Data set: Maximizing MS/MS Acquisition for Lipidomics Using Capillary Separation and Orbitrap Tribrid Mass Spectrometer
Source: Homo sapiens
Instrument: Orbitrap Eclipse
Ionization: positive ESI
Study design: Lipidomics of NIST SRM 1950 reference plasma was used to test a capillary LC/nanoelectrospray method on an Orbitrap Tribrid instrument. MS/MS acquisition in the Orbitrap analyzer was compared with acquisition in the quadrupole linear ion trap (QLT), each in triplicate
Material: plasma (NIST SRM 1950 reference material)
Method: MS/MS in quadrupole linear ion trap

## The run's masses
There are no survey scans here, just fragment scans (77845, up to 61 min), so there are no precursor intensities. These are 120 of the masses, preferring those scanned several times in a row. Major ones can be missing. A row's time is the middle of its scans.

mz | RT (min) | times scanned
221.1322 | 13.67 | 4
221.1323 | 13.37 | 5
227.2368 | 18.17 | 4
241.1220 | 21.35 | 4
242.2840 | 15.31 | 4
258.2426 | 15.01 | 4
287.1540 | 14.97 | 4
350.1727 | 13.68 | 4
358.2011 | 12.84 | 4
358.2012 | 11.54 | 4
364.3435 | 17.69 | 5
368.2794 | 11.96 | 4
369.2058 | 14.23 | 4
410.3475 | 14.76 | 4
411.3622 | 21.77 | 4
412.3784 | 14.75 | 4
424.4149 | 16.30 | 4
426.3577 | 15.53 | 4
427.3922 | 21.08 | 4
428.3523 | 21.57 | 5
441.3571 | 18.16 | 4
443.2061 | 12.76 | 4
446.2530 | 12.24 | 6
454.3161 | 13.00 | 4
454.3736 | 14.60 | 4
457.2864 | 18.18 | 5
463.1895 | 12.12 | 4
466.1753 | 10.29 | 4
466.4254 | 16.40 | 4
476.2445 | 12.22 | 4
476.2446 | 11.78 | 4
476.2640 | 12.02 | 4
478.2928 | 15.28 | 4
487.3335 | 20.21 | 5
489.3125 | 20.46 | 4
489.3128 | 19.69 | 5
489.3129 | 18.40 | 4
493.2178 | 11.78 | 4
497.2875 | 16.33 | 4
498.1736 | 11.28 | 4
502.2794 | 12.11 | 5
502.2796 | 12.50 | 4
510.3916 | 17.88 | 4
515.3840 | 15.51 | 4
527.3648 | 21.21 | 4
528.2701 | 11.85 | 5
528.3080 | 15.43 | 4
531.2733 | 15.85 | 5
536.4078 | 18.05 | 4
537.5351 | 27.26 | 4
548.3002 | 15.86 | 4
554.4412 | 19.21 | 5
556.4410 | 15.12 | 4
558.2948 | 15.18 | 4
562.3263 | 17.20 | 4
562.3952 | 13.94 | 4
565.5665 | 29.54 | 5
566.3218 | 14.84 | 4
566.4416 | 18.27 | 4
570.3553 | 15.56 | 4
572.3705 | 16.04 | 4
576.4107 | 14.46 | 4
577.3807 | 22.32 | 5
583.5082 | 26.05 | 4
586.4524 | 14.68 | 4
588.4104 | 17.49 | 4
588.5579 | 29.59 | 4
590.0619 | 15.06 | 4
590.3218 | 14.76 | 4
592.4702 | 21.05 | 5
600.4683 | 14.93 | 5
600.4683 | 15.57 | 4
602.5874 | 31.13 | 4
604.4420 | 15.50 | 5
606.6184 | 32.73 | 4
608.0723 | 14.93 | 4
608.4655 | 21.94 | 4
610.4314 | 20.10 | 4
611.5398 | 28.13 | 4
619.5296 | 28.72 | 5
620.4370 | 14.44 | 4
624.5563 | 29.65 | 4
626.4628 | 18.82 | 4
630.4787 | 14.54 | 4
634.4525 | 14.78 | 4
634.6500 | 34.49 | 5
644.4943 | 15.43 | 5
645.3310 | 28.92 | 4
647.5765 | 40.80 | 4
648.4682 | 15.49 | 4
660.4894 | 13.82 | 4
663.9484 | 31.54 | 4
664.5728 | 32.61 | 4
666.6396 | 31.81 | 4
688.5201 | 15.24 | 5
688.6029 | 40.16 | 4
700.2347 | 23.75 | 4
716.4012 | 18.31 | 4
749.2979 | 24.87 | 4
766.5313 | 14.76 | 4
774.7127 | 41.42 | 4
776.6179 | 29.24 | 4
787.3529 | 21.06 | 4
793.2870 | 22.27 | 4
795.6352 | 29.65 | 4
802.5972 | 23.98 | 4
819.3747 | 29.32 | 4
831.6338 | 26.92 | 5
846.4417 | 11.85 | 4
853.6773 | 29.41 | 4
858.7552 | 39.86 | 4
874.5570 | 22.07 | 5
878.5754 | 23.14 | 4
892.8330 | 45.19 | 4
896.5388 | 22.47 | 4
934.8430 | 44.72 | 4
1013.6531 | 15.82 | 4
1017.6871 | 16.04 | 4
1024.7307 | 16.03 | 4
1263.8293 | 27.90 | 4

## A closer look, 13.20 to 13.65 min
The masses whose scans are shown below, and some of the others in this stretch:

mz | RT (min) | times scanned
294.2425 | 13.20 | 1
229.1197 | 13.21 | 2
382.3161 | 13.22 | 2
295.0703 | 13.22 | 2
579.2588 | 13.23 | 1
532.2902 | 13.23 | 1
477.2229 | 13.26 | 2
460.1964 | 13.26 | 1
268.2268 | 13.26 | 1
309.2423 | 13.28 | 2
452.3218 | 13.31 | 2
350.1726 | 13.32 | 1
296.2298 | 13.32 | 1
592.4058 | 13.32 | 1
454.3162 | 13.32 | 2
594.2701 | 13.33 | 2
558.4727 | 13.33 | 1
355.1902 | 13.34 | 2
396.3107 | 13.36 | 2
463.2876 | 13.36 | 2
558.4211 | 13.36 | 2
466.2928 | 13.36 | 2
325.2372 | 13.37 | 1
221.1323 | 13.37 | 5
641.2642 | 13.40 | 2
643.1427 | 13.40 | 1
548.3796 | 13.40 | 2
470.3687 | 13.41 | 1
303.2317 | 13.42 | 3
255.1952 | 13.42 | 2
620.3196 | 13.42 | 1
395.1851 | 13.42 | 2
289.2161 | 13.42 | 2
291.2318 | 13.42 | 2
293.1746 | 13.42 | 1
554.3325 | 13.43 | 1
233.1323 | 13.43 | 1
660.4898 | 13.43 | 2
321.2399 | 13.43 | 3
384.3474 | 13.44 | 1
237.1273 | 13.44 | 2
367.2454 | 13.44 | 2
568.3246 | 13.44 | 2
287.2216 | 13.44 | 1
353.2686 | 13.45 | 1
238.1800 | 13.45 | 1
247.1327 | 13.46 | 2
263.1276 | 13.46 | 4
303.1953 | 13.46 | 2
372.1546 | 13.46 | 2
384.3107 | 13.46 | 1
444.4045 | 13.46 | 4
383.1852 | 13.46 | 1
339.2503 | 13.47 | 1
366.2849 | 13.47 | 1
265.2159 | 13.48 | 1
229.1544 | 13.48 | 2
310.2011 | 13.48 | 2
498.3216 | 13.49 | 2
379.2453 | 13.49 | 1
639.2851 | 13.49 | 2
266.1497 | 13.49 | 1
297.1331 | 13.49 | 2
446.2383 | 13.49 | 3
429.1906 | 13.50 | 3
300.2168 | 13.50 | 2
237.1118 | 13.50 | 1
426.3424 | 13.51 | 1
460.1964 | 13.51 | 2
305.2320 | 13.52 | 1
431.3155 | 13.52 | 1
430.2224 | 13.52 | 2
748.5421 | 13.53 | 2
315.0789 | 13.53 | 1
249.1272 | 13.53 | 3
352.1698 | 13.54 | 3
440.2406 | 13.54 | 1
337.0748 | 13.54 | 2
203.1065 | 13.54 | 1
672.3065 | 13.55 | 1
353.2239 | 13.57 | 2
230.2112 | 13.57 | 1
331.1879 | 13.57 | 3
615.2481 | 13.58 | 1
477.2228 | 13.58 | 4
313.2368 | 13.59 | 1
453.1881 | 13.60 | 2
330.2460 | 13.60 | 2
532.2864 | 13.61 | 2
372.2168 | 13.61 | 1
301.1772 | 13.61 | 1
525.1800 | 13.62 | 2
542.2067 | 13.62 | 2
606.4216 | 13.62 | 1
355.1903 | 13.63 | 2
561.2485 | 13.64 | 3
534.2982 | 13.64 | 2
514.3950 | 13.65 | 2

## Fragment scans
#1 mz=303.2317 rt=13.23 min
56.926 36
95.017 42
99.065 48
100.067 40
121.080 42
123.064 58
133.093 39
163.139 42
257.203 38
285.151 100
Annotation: Best ion formula, uncertain: C20H31O2+. Some main peaks are unassigned, so the spectrum may be mixed.

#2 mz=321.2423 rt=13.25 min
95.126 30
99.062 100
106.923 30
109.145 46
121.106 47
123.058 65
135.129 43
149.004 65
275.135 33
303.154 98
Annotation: Best ion formula, uncertain: C20H33O3+.

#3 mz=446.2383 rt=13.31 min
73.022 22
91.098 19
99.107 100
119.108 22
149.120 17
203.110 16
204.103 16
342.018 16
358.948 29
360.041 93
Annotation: Best ion formula, uncertain: C21H36NO9+. This scan alone may not settle the call. Some main peaks are unassigned, so the spectrum may be mixed.

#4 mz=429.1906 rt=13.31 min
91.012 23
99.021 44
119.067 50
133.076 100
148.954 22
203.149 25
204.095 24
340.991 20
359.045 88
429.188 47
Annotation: No confident formula. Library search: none.

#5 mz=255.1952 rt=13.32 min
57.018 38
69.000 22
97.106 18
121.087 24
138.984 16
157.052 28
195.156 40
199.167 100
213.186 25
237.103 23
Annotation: Best ion formula, uncertain: C15H27O3+. This scan alone may not settle the call. Some main peaks are unassigned, so the spectrum may be mixed.

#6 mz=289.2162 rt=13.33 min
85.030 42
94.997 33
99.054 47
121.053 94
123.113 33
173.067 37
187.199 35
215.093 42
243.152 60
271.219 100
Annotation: Best ion formula, uncertain: C19H29O2+. Some main peaks are unassigned, so the spectrum may be mixed.

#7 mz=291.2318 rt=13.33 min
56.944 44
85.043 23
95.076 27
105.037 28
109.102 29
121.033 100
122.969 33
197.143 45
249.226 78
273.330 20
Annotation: Best ion formula, uncertain: C19H31O2+. Some main peaks are unassigned, so the spectrum may be mixed.

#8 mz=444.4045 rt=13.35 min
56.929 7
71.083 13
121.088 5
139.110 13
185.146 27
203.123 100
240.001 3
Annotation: Best ion formula, uncertain: C26H54NO4+. Some main peaks are unassigned, so the spectrum may be mixed.

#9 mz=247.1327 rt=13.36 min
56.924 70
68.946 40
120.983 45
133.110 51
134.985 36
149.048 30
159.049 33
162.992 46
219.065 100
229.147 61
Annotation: Best ion formula, uncertain: C15H19O3+. Another ion of the same compound would help confirm this. Some main peaks are unassigned, so the spectrum may be mixed.

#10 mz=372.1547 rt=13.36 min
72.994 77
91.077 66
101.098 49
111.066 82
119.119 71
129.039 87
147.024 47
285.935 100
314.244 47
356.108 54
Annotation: No confident formula. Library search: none.

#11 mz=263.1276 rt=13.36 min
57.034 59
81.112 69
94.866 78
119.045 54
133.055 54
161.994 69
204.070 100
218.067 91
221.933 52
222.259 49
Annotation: Best ion formula, uncertain: C15H19O4+. Some main peaks are unassigned, so the spectrum may be mixed.

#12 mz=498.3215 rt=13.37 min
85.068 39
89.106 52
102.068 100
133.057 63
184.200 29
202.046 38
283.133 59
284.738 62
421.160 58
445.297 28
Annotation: Best ion formula, uncertain: C30H44NO5+. Some main peaks are unassigned, so the spectrum may be mixed.

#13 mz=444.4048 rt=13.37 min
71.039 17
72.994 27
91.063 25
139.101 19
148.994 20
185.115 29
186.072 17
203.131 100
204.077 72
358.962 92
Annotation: Best ion formula, uncertain: C26H54NO4+. Some main peaks are unassigned, so the spectrum may be mixed.

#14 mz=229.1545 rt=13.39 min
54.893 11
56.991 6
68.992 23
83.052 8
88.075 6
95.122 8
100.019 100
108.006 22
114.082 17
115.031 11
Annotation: Best ion formula, uncertain: C11H21N2O3+. This scan alone may not settle the call.

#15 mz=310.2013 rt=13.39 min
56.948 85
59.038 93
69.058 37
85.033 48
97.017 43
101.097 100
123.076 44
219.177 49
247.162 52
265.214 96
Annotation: Best ion formula, uncertain: C17H28NO4+. Some main peaks are unassigned, so the spectrum may be mixed.

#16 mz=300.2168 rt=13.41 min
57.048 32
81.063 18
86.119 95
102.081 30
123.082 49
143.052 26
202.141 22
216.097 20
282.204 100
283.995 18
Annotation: Best ion formula, uncertain: C16H30NO4+.

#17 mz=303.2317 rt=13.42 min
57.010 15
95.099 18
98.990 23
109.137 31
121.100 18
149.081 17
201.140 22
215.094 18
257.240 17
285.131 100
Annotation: Best ion formula, uncertain: C20H31O2+.

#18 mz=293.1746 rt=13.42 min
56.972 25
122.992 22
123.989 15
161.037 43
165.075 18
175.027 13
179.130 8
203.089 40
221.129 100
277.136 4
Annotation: Best ion formula, uncertain: C17H25O4+. Another ion of the same compound would help confirm this. Some main peaks are unassigned, so the spectrum may be mixed.

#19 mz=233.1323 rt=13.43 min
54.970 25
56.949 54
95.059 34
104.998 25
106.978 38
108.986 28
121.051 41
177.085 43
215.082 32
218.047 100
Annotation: No confident formula. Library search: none.

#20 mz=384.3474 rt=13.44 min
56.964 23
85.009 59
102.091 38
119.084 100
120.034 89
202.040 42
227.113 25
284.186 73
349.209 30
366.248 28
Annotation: Best ion formula, uncertain: C23H46NO3+.

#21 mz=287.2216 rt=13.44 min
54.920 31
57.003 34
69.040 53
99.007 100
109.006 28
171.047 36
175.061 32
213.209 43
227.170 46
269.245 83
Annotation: Best ion formula, uncertain: C16H31O4+. Some main peaks are unassigned, so the spectrum may be mixed.

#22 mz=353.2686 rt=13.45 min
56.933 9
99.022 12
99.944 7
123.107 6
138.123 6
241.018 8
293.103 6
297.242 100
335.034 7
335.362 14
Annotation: Best ion formula, uncertain: C21H37O4+.
Peak formulas, by exact mass:
m/z 297.242 C18H33O3+ (C3H4O lost)

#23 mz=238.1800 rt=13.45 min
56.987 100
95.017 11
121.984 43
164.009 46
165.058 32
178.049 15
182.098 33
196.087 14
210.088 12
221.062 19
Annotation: Best ion formula, uncertain: C14H24NO2+. Some main peaks are unassigned, so the spectrum may be mixed.

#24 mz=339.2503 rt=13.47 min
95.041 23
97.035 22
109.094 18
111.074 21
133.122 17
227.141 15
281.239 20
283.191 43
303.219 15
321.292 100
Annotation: Best ion formula, uncertain: C18H36NaO4+. Some main peaks are unassigned, so the spectrum may be mixed.

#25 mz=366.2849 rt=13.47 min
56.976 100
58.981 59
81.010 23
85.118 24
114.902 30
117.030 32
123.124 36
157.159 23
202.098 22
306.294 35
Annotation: No confident formula. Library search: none.

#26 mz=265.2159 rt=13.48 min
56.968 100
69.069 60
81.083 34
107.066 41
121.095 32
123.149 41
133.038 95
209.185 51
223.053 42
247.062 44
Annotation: No confident formula. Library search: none.

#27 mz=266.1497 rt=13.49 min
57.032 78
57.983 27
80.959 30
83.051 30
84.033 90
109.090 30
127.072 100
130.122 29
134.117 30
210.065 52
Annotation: No confident formula. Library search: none.

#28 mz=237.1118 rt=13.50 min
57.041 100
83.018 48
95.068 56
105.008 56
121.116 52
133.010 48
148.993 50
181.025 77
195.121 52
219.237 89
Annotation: No confident formula. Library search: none.

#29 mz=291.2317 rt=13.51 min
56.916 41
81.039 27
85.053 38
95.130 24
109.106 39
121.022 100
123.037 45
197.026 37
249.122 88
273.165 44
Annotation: Best ion formula, uncertain: C19H31O2+. Some main peaks are unassigned, so the spectrum may be mixed.

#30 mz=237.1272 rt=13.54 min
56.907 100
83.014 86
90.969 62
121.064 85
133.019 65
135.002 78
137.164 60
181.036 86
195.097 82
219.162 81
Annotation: No confident formula. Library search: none.

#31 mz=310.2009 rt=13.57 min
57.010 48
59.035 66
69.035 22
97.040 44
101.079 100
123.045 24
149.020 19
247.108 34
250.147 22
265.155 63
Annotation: Best ion formula, uncertain: C17H28NO4+. This scan alone may not settle the call. Some main peaks are unassigned, so the spectrum may be mixed.

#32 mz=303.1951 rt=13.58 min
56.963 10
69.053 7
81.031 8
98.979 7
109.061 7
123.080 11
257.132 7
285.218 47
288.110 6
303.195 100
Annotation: No confident formula. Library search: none.

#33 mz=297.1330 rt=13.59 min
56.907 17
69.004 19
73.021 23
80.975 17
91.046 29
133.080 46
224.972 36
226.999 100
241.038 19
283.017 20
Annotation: No confident formula. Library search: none.

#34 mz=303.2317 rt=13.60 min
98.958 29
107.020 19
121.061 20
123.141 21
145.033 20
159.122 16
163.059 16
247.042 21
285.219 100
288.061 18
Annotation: Ion formula C20H31O2+; adduct and structure open.

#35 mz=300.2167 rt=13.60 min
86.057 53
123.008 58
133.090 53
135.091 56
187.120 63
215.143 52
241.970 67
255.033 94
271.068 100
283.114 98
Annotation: Best ion formula, uncertain: C16H30NO4+. This scan alone may not settle the call. Some main peaks are unassigned, so the spectrum may be mixed.

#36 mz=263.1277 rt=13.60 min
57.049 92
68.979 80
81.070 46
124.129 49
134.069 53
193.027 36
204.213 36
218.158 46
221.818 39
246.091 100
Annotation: No confident formula. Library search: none.

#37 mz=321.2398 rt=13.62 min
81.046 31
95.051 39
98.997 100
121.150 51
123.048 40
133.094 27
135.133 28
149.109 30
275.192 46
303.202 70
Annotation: No confident formula. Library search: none.

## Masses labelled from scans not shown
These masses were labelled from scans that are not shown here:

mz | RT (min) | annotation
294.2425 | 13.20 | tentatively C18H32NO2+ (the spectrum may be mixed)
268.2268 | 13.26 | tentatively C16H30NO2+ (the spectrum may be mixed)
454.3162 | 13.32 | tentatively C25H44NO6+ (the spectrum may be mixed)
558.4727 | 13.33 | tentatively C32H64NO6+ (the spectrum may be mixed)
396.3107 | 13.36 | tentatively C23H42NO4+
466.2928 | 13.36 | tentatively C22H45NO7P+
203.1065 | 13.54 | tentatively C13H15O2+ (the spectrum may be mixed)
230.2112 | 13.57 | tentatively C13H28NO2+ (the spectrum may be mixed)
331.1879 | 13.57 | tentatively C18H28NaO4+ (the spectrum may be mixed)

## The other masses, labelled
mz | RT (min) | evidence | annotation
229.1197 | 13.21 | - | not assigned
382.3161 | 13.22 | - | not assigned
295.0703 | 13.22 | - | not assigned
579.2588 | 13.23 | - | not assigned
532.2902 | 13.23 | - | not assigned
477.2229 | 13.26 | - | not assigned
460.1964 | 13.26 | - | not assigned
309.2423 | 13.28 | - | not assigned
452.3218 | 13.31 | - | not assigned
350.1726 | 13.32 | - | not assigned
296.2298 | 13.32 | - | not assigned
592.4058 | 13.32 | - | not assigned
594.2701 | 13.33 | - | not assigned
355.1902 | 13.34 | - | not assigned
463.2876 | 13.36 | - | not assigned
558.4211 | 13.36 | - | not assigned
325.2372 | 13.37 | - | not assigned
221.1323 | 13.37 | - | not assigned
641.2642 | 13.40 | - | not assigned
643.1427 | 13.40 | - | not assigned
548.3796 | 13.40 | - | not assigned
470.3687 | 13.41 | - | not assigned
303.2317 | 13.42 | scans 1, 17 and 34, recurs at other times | tentatively C20H31O2+ (the spectrum may be mixed) (perhaps background, or a peak's tail)
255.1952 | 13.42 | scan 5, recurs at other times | tentatively C15H27O3+ (the spectrum may be mixed) (perhaps background, or a peak's tail)
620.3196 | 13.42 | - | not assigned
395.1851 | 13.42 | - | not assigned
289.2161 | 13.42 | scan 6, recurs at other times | tentatively C19H29O2+ (the spectrum may be mixed) (perhaps background, or a peak's tail)
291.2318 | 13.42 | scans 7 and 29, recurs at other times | tentatively C19H31O2+ (the spectrum may be mixed) (perhaps background, or a peak's tail)
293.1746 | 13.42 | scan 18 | tentatively C17H25O4+ (the spectrum may be mixed)
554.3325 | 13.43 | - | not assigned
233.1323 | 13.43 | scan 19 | not assigned
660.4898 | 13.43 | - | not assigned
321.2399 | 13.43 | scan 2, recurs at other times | tentatively C20H33O3+ (perhaps background, or a peak's tail)
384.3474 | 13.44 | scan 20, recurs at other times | tentatively C23H46NO3+ (perhaps background, or a peak's tail)
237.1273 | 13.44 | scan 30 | not assigned
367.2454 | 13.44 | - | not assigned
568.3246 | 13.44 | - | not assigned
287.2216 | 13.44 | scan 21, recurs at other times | tentatively C16H31O4+ (the spectrum may be mixed) (perhaps background, or a peak's tail)
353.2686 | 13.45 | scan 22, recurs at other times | tentatively C21H37O4+ (perhaps background, or a peak's tail)
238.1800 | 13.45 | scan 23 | tentatively C14H24NO2+ (the spectrum may be mixed)
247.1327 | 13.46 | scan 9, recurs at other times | tentatively C15H19O3+ (the spectrum may be mixed) (perhaps background, or a peak's tail)
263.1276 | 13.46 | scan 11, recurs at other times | tentatively C15H19O4+ (the spectrum may be mixed) (perhaps background, or a peak's tail)
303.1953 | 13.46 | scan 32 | not assigned
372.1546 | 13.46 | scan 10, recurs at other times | not assigned (perhaps background, or a peak's tail)
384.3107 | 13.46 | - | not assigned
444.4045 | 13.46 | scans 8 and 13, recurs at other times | tentatively C26H54NO4+ (the spectrum may be mixed) (perhaps background, or a peak's tail)
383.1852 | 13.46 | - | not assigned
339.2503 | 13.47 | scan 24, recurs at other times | tentatively C18H36NaO4+ (the spectrum may be mixed) (perhaps background, or a peak's tail)
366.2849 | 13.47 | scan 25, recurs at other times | not assigned (perhaps background, or a peak's tail)
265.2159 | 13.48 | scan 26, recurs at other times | not assigned (perhaps background, or a peak's tail)
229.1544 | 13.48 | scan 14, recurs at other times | tentatively C11H21N2O3+ (perhaps background, or a peak's tail)
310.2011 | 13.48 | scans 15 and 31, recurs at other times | tentatively C17H28NO4+ (the spectrum may be mixed) (perhaps background, or a peak's tail)
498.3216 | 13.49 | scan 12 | tentatively C30H44NO5+ (the spectrum may be mixed)
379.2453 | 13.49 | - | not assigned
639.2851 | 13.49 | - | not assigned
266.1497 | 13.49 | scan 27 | not assigned
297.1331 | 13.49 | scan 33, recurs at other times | not assigned (perhaps background, or a peak's tail)
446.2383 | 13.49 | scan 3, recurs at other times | tentatively C21H36NO9+ (the spectrum may be mixed) (perhaps background, or a peak's tail)
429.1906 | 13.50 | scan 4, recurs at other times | not assigned (perhaps background, or a peak's tail)
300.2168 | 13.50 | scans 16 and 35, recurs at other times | tentatively C16H30NO4+ (perhaps background, or a peak's tail)
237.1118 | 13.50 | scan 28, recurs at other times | not assigned (perhaps background, or a peak's tail)
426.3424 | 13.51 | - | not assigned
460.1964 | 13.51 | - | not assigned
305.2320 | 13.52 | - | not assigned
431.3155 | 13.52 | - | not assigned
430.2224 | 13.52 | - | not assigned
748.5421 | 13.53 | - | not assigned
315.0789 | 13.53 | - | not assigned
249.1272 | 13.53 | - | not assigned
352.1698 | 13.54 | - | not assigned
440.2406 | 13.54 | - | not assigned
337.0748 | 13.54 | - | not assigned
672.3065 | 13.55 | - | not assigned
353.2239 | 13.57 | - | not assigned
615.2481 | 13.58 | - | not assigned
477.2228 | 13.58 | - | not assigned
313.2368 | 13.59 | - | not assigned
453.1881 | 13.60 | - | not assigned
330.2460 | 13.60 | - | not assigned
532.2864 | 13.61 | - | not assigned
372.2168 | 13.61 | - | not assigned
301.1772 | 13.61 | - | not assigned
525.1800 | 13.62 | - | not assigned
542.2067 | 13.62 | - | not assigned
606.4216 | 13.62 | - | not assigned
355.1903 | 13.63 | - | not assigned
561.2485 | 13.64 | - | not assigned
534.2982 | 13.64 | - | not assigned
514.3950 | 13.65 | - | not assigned